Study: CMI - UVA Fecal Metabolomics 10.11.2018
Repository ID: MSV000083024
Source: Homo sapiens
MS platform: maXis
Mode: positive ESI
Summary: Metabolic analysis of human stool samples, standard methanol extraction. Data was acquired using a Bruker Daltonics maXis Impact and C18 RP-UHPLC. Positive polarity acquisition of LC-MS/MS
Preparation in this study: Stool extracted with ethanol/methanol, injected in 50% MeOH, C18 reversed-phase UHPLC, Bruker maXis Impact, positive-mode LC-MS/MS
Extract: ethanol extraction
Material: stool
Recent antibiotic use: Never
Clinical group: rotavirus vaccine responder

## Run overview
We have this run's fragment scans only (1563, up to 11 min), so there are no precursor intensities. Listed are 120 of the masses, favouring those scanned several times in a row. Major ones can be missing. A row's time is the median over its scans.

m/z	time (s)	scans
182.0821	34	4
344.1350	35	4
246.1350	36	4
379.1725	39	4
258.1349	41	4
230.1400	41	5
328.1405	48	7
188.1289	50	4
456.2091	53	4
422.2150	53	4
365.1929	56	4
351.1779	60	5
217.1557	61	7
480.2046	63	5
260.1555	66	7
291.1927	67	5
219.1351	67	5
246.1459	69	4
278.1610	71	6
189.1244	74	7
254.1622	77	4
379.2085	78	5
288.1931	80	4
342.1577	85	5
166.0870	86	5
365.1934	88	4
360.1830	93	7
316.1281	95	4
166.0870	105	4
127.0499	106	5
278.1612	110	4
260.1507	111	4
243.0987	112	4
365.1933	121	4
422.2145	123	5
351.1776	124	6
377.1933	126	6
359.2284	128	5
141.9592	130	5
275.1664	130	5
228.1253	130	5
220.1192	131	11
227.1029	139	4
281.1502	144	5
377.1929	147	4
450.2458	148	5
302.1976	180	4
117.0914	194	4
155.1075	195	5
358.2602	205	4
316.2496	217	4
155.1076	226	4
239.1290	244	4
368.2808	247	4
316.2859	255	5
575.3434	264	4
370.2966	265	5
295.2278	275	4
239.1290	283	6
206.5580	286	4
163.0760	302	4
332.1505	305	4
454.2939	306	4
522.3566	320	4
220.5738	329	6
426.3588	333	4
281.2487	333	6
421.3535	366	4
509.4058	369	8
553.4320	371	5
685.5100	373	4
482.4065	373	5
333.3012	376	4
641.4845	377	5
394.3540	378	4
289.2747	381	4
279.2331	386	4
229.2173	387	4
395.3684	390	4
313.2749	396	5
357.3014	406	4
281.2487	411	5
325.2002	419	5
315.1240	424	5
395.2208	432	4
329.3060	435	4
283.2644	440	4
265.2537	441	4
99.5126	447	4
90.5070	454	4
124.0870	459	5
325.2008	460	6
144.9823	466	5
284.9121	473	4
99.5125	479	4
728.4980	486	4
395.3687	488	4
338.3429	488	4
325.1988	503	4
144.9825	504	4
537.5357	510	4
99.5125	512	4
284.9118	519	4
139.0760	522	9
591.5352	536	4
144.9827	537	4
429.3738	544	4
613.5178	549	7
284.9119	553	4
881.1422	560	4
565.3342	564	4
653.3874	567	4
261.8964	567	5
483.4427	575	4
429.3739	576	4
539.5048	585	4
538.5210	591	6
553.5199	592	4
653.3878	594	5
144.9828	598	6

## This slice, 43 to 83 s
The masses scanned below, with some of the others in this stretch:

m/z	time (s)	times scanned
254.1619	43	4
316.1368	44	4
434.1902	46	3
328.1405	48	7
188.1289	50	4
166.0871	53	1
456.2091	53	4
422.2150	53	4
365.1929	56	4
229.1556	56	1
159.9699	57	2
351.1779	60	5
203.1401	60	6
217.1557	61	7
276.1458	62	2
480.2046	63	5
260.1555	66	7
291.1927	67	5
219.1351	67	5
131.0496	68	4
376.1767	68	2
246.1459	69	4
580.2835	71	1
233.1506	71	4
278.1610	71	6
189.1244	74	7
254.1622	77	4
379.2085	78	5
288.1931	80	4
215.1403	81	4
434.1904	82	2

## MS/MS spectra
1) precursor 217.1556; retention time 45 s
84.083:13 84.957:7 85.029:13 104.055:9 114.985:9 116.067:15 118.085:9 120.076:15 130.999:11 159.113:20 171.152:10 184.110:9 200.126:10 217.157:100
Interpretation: Ion formula probably C10H21N2O3+.

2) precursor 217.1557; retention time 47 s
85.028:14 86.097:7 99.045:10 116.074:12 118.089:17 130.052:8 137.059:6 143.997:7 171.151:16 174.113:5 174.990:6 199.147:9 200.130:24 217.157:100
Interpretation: Likely formula C10H20N2O3 ([M+H]+, ion C10H21N2O3+).

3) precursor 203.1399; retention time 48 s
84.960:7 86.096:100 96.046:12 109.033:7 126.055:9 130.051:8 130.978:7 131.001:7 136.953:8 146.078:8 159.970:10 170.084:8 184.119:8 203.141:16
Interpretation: Likely formula C9H18N2O3 ([M+H]+, ion C9H19N2O3+). Class: Carboxylic acids and derivatives.
Peak assignments:
  m/z 86.096 C5H12N+
  m/z 126.055 C6H8NO2+
  m/z 130.051 C5H8NO3+ loss of C4H11N
  m/z 203.141 precursor

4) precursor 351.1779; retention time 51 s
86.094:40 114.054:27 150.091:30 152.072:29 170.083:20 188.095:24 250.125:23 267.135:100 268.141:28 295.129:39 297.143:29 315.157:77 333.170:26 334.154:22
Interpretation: Ion formula probably C14H27N2O8+. A better scan would help confirm this.
Peak assignments:
  m/z 150.091 C9H12NO+
  m/z 152.072 C8H10NO2+
  m/z 170.083 C8H12NO3+
  m/z 188.095 C11H12N2O+•
  m/z 267.135 C13H19N2O4+
  m/z 315.157 C14H23N2O6+ loss of 2 H2O

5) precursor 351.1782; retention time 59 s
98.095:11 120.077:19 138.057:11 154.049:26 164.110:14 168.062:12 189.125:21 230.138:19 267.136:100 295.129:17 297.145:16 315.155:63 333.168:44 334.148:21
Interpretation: Ion formula probably C14H27N2O8+.
Peak assignments:
  m/z 189.125 C8H17N2O3+
  m/z 267.136 C13H19N2O4+
  m/z 297.145 C14H21N2O5+ loss of 3 H2O
  m/z 315.155 C14H23N2O6+ loss of 2 H2O
  m/z 333.168 C14H25N2O7+ loss of H2O

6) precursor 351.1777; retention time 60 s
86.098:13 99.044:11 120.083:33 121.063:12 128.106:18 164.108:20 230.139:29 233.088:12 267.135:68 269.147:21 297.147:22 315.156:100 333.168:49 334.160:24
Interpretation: Ion formula probably C14H27N2O8+.
Peak assignments:
  m/z 86.098 C5H12N+
  m/z 99.044 C5H7O2+
  m/z 164.108 C10H14NO+
  m/z 230.139 C11H20NO4+
  m/z 267.135 C13H19N2O4+
  m/z 297.147 C14H21N2O5+ loss of 3 H2O
  m/z 315.156 C14H23N2O6+ loss of 2 H2O
  m/z 333.168 C14H25N2O7+ loss of H2O

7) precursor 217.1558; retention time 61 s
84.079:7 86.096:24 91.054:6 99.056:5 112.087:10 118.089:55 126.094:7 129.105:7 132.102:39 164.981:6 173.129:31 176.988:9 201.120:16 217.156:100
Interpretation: Composition C10H21N2O3+; not identified further. A better scan would help confirm this.

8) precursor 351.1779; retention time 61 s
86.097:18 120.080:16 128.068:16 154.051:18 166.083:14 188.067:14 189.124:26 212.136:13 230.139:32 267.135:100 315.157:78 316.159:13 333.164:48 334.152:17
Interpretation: Ion formula probably C14H27N2O8+.
Peak assignments:
  m/z 86.097 C5H12N+
  m/z 120.080 C8H10N+
  m/z 154.051 C7H8NO3+
  m/z 189.124 C8H17N2O3+
  m/z 230.139 C11H20NO4+
  m/z 267.135 C13H19N2O4+
  m/z 315.157 C14H23N2O6+ loss of 2 H2O
  m/z 334.152 C14H24NO8+ loss of NH3

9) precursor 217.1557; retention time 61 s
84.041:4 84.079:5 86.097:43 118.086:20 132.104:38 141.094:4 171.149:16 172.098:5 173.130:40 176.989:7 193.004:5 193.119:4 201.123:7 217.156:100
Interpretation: Composition C10H21N2O3+; not identified further. A better scan would help confirm this.
Peak assignments:
  m/z 86.097 C5H12N+
  m/z 118.086 C5H12NO2+ loss of C5H9NO
  m/z 171.149 C9H19N2O+ loss of CH2O2
  m/z 172.098 C8H14NO3+ loss of C2H7N
  m/z 173.130 C8H17N2O2+ loss of C2H4O
  m/z 201.123 C9H17N2O3+ loss of CH4
  m/z 217.156 precursor

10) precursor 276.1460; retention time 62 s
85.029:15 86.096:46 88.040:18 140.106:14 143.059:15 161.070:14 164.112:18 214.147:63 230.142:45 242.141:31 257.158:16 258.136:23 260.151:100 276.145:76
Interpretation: Ion formula probably C12H22NO6+.

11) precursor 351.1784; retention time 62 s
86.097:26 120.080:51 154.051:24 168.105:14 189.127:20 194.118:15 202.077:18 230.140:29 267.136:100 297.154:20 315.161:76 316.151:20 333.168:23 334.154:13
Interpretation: Ion formula probably C14H27N2O8+. A better scan would help confirm this.
Peak assignments:
  m/z 86.097 C5H12N+
  m/z 120.080 C8H10N+
  m/z 154.051 C7H8NO3+
  m/z 194.118 C11H16NO2+
  m/z 230.140 C11H20NO4+
  m/z 267.136 C13H19N2O4+
  m/z 297.154 C12H25O8+ loss of C2H2N2
  m/z 333.168 C14H25N2O7+ loss of H2O

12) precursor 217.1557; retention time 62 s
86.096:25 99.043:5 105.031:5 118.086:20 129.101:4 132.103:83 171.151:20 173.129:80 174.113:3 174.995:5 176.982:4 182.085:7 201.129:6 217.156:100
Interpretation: Likely formula C10H20N2O3 ([M+H]+, ion C10H21N2O3+). Class: Carboxylic acids and derivatives.
Peak assignments:
  m/z 86.096 C5H12N+
  m/z 105.031 C2H5N2O3+
  m/z 118.086 C5H12NO2+ loss of C5H9NO
  m/z 132.103 C6H14NO2+ loss of C4H7NO
  m/z 171.151 C9H19N2O+ loss of CH2O2
  m/z 173.129 C8H17N2O2+ loss of C2H4O
  m/z 174.113 C8H16NO3+ loss of C2H5N
  m/z 217.156 precursor

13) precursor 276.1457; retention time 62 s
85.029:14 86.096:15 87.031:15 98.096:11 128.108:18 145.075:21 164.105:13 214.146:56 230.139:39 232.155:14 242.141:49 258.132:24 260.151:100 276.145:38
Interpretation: Ion formula probably C12H22NO6+.

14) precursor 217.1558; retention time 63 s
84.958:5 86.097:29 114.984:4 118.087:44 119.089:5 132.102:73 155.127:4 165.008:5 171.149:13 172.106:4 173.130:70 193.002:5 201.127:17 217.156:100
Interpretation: Composition C10H21N2O3+; not identified further. A better scan would help confirm this.
Peak assignments:
  m/z 86.097 C5H12N+
  m/z 118.087 C5H12NO2+ loss of C5H9NO
  m/z 132.102 C6H14NO2+ loss of C4H7NO
  m/z 171.149 C9H19N2O+ loss of CH2O2
  m/z 217.156 precursor

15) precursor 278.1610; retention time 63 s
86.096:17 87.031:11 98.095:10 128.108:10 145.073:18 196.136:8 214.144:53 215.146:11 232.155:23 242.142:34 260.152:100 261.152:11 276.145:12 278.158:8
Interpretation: Likely formula C12H23NO6 ([M+H]+, ion C12H24NO6+).
Peak assignments:
  m/z 86.096 C5H12N+
  m/z 128.108 C7H14NO+
  m/z 214.144 C11H20NO3+ loss of CH2O2 + H2O
  m/z 232.155 C11H22NO4+ loss of CH2O2
  m/z 260.152 C12H22NO5+ loss of H2O
  m/z 278.158 precursor

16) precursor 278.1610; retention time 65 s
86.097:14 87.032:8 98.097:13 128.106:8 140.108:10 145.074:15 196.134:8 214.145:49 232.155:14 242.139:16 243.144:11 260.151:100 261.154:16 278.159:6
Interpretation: Likely formula C12H23NO6 ([M+H]+, ion C12H24NO6+).
Peak assignments:
  m/z 86.097 C5H12N+
  m/z 98.097 C6H12N+
  m/z 128.106 C7H14NO+
  m/z 140.108 C8H14NO+
  m/z 196.134 C11H18NO2+
  m/z 214.145 C11H20NO3+ loss of CH2O2 + H2O
  m/z 232.155 C11H22NO4+ loss of CH2O2
  m/z 242.139 C12H20NO4+ loss of 2 H2O
  m/z 260.151 C12H22NO5+ loss of H2O
  m/z 278.159 precursor

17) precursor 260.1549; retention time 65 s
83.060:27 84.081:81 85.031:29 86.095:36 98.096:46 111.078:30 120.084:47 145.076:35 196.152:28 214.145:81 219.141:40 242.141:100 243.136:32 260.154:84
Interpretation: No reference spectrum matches. Formula: undetermined. Small ions: 84.081 C5H10N+, 83.060 C4H7N2+.

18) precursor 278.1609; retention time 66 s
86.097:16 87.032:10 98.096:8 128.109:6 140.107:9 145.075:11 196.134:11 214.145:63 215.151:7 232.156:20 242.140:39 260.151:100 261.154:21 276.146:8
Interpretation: Likely formula C12H23NO6 ([M+H]+, ion C12H24NO6+).
Peak assignments:
  m/z 86.097 C5H12N+
  m/z 98.096 C6H12N+
  m/z 140.107 C8H14NO+
  m/z 196.134 C11H18NO2+
  m/z 214.145 C11H20NO3+ loss of CH2O2 + H2O
  m/z 232.156 C11H22NO4+ loss of CH2O2
  m/z 242.140 C12H20NO4+ loss of 2 H2O
  m/z 260.151 C12H22NO5+ loss of H2O

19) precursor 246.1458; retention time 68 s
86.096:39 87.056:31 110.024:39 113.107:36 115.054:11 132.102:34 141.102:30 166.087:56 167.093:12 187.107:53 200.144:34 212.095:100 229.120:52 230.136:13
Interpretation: Likely formula C10H19N3O4 ([M+H]+, ion C10H20N3O4+). Class: Carboxylic acids and derivatives.
Chance of each structure for C10H19N3O4 [M+H]+:
  Asparaginyl-Isoleucine, CCC(C)C(NC(=O)C(N)CC(N)=O)C(=O)O 18%
  Asn-Leu, CC(C)CC(NC(=O)C(N)CC(N)=O)C(=O)O 4%
  other 78%
Peak assignments:
  m/z 86.096 C5H12N+
  m/z 87.056 C3H7N2O+
  m/z 110.024 C5H4NO2+
  m/z 113.107 C6H13N2+
  m/z 115.054 C9H7+
  m/z 132.102 C6H14NO2+
  m/z 141.102 C7H13N2O+
  m/z 166.087 C9H12NO2+
  m/z 229.120 C10H17N2O4+ loss of NH3

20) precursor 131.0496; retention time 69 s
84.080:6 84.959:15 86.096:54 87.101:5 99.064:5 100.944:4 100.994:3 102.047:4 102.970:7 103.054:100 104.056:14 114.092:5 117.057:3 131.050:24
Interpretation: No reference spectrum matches. Formula: undetermined. Losses from the precursor: CO to 103.054. Small ions: 103.054 C8H7+.

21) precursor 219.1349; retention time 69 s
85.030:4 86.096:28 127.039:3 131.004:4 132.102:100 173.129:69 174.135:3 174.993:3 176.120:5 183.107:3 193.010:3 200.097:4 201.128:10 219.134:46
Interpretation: Tentatively Serylleucine, CC(C)CC(NC(=O)C(N)CO)C(=O)O or a related isomer (C9H18N2O4, [M+H]+). Class: Carboxylic acids and derivatives. A better scan would help confirm this.
Chance of each structure for C9H18N2O4 [M+H]+:
  Serylleucine, CC(C)CC(NC(=O)C(N)CO)C(=O)O 34%
  CC(C)CC(NC(=O)C(O)CN)C(=O)O 3%
  other 63%
Peak assignments:
  m/z 86.096 C5H12N+
  m/z 132.102 C6H14NO2+ loss of C3H5NO2
  m/z 173.129 C8H17N2O2+ loss of CH2O2
  m/z 219.134 precursor

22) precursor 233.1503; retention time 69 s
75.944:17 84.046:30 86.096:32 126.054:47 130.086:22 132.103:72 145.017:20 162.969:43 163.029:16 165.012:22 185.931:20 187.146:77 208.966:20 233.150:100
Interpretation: Likely formula C10H20N2O4 ([M+H]+, ion C10H21N2O4+).

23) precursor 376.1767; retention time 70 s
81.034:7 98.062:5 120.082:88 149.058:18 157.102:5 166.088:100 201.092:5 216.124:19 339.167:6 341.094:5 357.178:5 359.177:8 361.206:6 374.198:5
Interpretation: Ion formula probably C20H26NO6+.
Peak assignments:
  m/z 81.034 C5H5O+
  m/z 120.082 C8H10N+
  m/z 157.102 C12H13+
  m/z 166.088 C9H12NO2+
  m/z 201.092 C13H13O2+
  m/z 216.124 C10H18NO4+

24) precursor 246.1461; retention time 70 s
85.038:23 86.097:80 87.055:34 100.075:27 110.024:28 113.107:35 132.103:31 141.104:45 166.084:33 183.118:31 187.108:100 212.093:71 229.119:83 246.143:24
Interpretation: Likely formula C10H19N3O4 ([M+H]+, ion C10H20N3O4+). Class: Carboxylic acids and derivatives.
Chance of each structure for C10H19N3O4 [M+H]+:
  Asn-Leu, CC(C)CC(NC(=O)C(N)CC(N)=O)C(=O)O 21%
  Asparaginyl-Isoleucine, CCC(C)C(NC(=O)C(N)CC(N)=O)C(=O)O 13%
  other 66%
Peak assignments:
  m/z 86.097 C5H12N+
  m/z 87.055 C3H7N2O+
  m/z 100.075 C5H10NO+
  m/z 110.024 C5H4NO2+
  m/z 113.107 C6H13N2+
  m/z 132.103 C6H14NO2+
  m/z 141.104 C7H13N2O+
  m/z 187.108 C8H15N2O3+ loss of C2H5NO
  m/z 229.119 C10H17N2O4+ loss of NH3
  m/z 246.143 precursor

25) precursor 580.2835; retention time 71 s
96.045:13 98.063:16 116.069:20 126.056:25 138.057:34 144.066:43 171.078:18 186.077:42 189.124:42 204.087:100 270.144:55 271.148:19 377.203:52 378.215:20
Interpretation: Ion formula probably C23H42N5O12+.
Chance of each structure for C23H41N5O12 [M+H]+:
  CC(=O)NC1C(OCCCCCCNC(=O)CC(N)C(=O)NCC(=O)NC(CO)C(=O)O)OC(CO)C(O)C1O 10%
  other 90%
Peak assignments:
  m/z 96.045 C5H6NO+
  m/z 126.056 C6H8NO2+
  m/z 144.066 C6H10NO3+
  m/z 171.078 C7H11N2O3+
  m/z 186.077 C8H12NO4+
  m/z 189.124 C8H17N2O3+
  m/z 204.087 C8H14NO5+
  m/z 270.144 C12H20N3O4+
  m/z 377.203 C15H29N4O7+
  m/z 378.215 C17H32NO8+

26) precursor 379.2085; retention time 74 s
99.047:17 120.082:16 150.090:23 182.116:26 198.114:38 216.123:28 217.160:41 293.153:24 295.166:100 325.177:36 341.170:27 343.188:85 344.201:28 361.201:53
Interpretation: Likely formula C16H30N2O8 ([M+H]+, ion C16H31N2O8+). Class: Carboxylic acids and derivatives. A better scan would help confirm this.
Chance of each structure for C16H30N2O8 [M+H]+:
  CC(C)C(NC(=O)C(NCC(=O)C(O)C(O)C(O)CO)C(C)C)C(=O)O (in silico) 14%
  CC(C)C(NC(=O)C(NCC1(O)OCC(O)C(O)C1O)C(C)C)C(=O)O (in silico) 4%
  other 82%
Peak assignments:
  m/z 120.082 C8H10N+
  m/z 198.114 C10H16NO3+
  m/z 216.123 C10H18NO4+
  m/z 217.160 C15H21O+
  m/z 295.166 C15H23N2O4+
  m/z 325.177 C16H25N2O5+ loss of 3 H2O
  m/z 343.188 C16H27N2O6+ loss of 2 H2O
  m/z 361.201 C16H29N2O7+ loss of H2O

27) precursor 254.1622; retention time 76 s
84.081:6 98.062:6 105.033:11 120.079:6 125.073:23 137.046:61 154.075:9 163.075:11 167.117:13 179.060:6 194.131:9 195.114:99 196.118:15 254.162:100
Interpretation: Likely formula C11H19N5O2 ([M+H]+, ion C11H20N5O2+). Class: Carboxylic acids and derivatives.
Chance of each structure for C11H19N5O2 [M+H]+:
  Verpacamide A, NC(N)=NCCCC1NC(=O)C2CCCN2C1=O 51%
  other 49%
Peak assignments:
  m/z 84.081 C5H10N+
  m/z 105.033 C7H5O+
  m/z 137.046 C5H5N4O+
  m/z 163.075 C8H9N3O+•
  m/z 167.117 C7H13N5+•
  m/z 195.114 C10H15N2O2+ loss of CH5N3
  m/z 254.162 precursor

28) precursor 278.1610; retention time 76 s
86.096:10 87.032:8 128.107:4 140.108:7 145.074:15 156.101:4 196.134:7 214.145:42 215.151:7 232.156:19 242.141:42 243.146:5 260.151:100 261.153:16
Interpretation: Likely formula C12H23NO6 ([M+H]+, ion C12H24NO6+).
Peak assignments:
  m/z 86.096 C5H12N+
  m/z 128.107 C7H14NO+
  m/z 140.108 C8H14NO+
  m/z 196.134 C11H18NO2+
  m/z 214.145 C11H20NO3+ loss of CH2O2 + H2O
  m/z 232.156 C11H22NO4+ loss of CH2O2
  m/z 242.141 C12H20NO4+ loss of 2 H2O
  m/z 260.151 C12H22NO5+ loss of H2O

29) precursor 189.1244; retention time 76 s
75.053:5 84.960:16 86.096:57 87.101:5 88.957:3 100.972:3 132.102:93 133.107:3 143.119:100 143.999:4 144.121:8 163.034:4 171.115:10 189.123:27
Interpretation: C8H16N2O3, seen as [M+H]+. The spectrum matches Gly-Leu, CC(C)CC(NC(=O)CN)C(=O)O (MSI level 2). Alternative with the same formula: Gly-Ile (CCC(C)C(N=C(O)CN)C(=O)O). Compound class: Carboxylic acids and derivatives.
Peak assignments:
  m/z 86.096 C5H12N+
  m/z 132.102 C6H14NO2+ loss of C2H3NO
  m/z 143.119 C7H15N2O+ loss of CH2O2
  m/z 189.123 precursor

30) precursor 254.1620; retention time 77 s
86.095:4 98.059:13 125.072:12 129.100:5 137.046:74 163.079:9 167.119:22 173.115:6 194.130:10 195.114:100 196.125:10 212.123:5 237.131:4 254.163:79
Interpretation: Likely formula C11H19N5O2 ([M+H]+, ion C11H20N5O2+). Class: Carboxylic acids and derivatives.
Chance of each structure for C11H19N5O2 [M+H]+:
  Verpacamide A, NC(N)=NCCCC1NC(=O)C2CCCN2C1=O 51%
  other 49%
Peak assignments:
  m/z 125.072 C6H9N2O+
  m/z 137.046 C5H5N4O+
  m/z 167.119 C9H15N2O+ loss of C2H5N3O
  m/z 194.130 C10H16N3O+ loss of CH4N2O
  m/z 195.114 C10H15N2O2+ loss of CH5N3
  m/z 254.163 precursor

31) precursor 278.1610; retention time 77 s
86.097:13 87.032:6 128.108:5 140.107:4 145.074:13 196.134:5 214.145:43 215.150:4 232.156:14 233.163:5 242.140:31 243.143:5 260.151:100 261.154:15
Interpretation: Likely formula C12H23NO6 ([M+H]+, ion C12H24NO6+).
Peak assignments:
  m/z 86.097 C5H12N+
  m/z 128.108 C7H14NO+
  m/z 140.107 C8H14NO+
  m/z 196.134 C11H18NO2+
  m/z 214.145 C11H20NO3+ loss of CH2O2 + H2O
  m/z 232.156 C11H22NO4+ loss of CH2O2
  m/z 242.140 C12H20NO4+ loss of 2 H2O
  m/z 260.151 C12H22NO5+ loss of H2O

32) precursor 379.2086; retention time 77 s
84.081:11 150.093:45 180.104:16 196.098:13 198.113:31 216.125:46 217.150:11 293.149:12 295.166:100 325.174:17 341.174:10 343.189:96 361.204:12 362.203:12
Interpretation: Likely formula C16H30N2O8 ([M+H]+, ion C16H31N2O8+). Class: Carboxylic acids and derivatives.
Chance of each structure for C16H30N2O8 [M+H]+:
  CC(C)C(NC(=O)C(NCC(=O)C(O)C(O)C(O)CO)C(C)C)C(=O)O (in silico) 15%
  CC(C)C(NC(=O)C(NCC1(O)OCC(O)C(O)C1O)C(C)C)C(=O)O (in silico) 4%
  other 81%
Peak assignments:
  m/z 84.081 C5H10N+
  m/z 150.093 C9H12NO+
  m/z 196.098 C10H14NO3+
  m/z 198.113 C10H16NO3+
  m/z 216.125 C13H16N2O+•
  m/z 293.149 C15H21N2O4+
  m/z 295.166 C15H23N2O4+
  m/z 343.189 C16H27N2O6+ loss of 2 H2O

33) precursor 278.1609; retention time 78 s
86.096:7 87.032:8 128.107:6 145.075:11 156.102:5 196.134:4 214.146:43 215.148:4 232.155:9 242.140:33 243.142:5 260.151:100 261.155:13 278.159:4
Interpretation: Likely formula C12H23NO6 ([M+H]+, ion C12H24NO6+).
Peak assignments:
  m/z 86.096 C5H12N+
  m/z 128.107 C7H14NO+
  m/z 156.102 C8H14NO2+
  m/z 196.134 C11H18NO2+
  m/z 214.146 C11H20NO3+ loss of CH2O2 + H2O
  m/z 232.155 C11H22NO4+ loss of CH2O2
  m/z 242.140 C12H20NO4+ loss of 2 H2O
  m/z 260.151 C12H22NO5+ loss of H2O

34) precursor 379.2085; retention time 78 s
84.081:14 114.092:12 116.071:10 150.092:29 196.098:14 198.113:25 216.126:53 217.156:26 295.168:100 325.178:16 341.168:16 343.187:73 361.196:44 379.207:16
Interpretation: Likely formula C16H30N2O8 ([M+H]+, ion C16H31N2O8+). Class: Carboxylic acids and derivatives.
Chance of each structure for C16H30N2O8 [M+H]+:
  CC(C)C(NC(=O)C(NCC(=O)C(O)C(O)C(O)CO)C(C)C)C(=O)O (in silico) 15%
  CC(C)C(NC(=O)C(NCC1(O)OCC(O)C(O)C1O)C(C)C)C(=O)O (in silico) 4%
  other 81%
Peak assignments:
  m/z 84.081 C5H10N+
  m/z 114.092 C6H12NO+
  m/z 116.071 C5H10NO2+
  m/z 150.092 C9H12NO+
  m/z 196.098 C10H14NO3+
  m/z 198.113 C10H16NO3+
  m/z 216.126 C13H16N2O+•
  m/z 217.156 C10H21N2O3+
  m/z 295.168 C15H23N2O4+
  m/z 325.178 C16H25N2O5+ loss of 3 H2O
  m/z 343.187 C16H27N2O6+ loss of 2 H2O
  m/z 361.196 C16H29N2O7+ loss of H2O
  m/z 379.207 precursor

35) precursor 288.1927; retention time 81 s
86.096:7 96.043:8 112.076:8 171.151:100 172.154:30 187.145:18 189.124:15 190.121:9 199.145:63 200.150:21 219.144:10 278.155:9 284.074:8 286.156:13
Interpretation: Likely formula C13H25N3O4 ([M+H]+, ion C13H26N3O4+).

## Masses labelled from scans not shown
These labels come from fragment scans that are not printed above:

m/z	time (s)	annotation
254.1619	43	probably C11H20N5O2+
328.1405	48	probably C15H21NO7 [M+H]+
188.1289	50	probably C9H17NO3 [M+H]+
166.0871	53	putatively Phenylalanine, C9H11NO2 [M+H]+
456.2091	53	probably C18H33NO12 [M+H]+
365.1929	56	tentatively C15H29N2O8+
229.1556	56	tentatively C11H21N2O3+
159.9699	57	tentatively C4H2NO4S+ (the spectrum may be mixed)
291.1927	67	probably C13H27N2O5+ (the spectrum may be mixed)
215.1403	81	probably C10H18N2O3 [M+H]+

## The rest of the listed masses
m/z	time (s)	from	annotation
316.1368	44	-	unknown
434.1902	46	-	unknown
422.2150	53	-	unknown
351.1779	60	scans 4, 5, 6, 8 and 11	tentatively C14H27N2O8+
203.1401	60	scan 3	probably C9H18N2O3 [M+H]+
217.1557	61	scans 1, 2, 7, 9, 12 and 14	probably C10H20N2O3 [M+H]+
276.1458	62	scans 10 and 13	tentatively C12H22NO6+
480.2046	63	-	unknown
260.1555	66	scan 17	unknown
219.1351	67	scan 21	tentatively Serylleucine or an isomer, C9H18N2O4 [M+H]+
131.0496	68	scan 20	unknown
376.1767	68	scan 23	tentatively C20H26NO6+
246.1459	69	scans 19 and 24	probably C10H19N3O4 [M+H]+
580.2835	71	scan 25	tentatively C23H42N5O12+
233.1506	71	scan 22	probably C10H20N2O4 [M+H]+
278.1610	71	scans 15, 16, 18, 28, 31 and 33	probably C12H23NO6 [M+H]+
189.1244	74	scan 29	putatively Gly-Leu or an isomer, C8H16N2O3 [M+H]+
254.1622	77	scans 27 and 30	probably C11H19N5O2 [M+H]+
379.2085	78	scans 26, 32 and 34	probably C16H30N2O8 [M+H]+
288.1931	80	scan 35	probably C13H25N3O4 [M+H]+
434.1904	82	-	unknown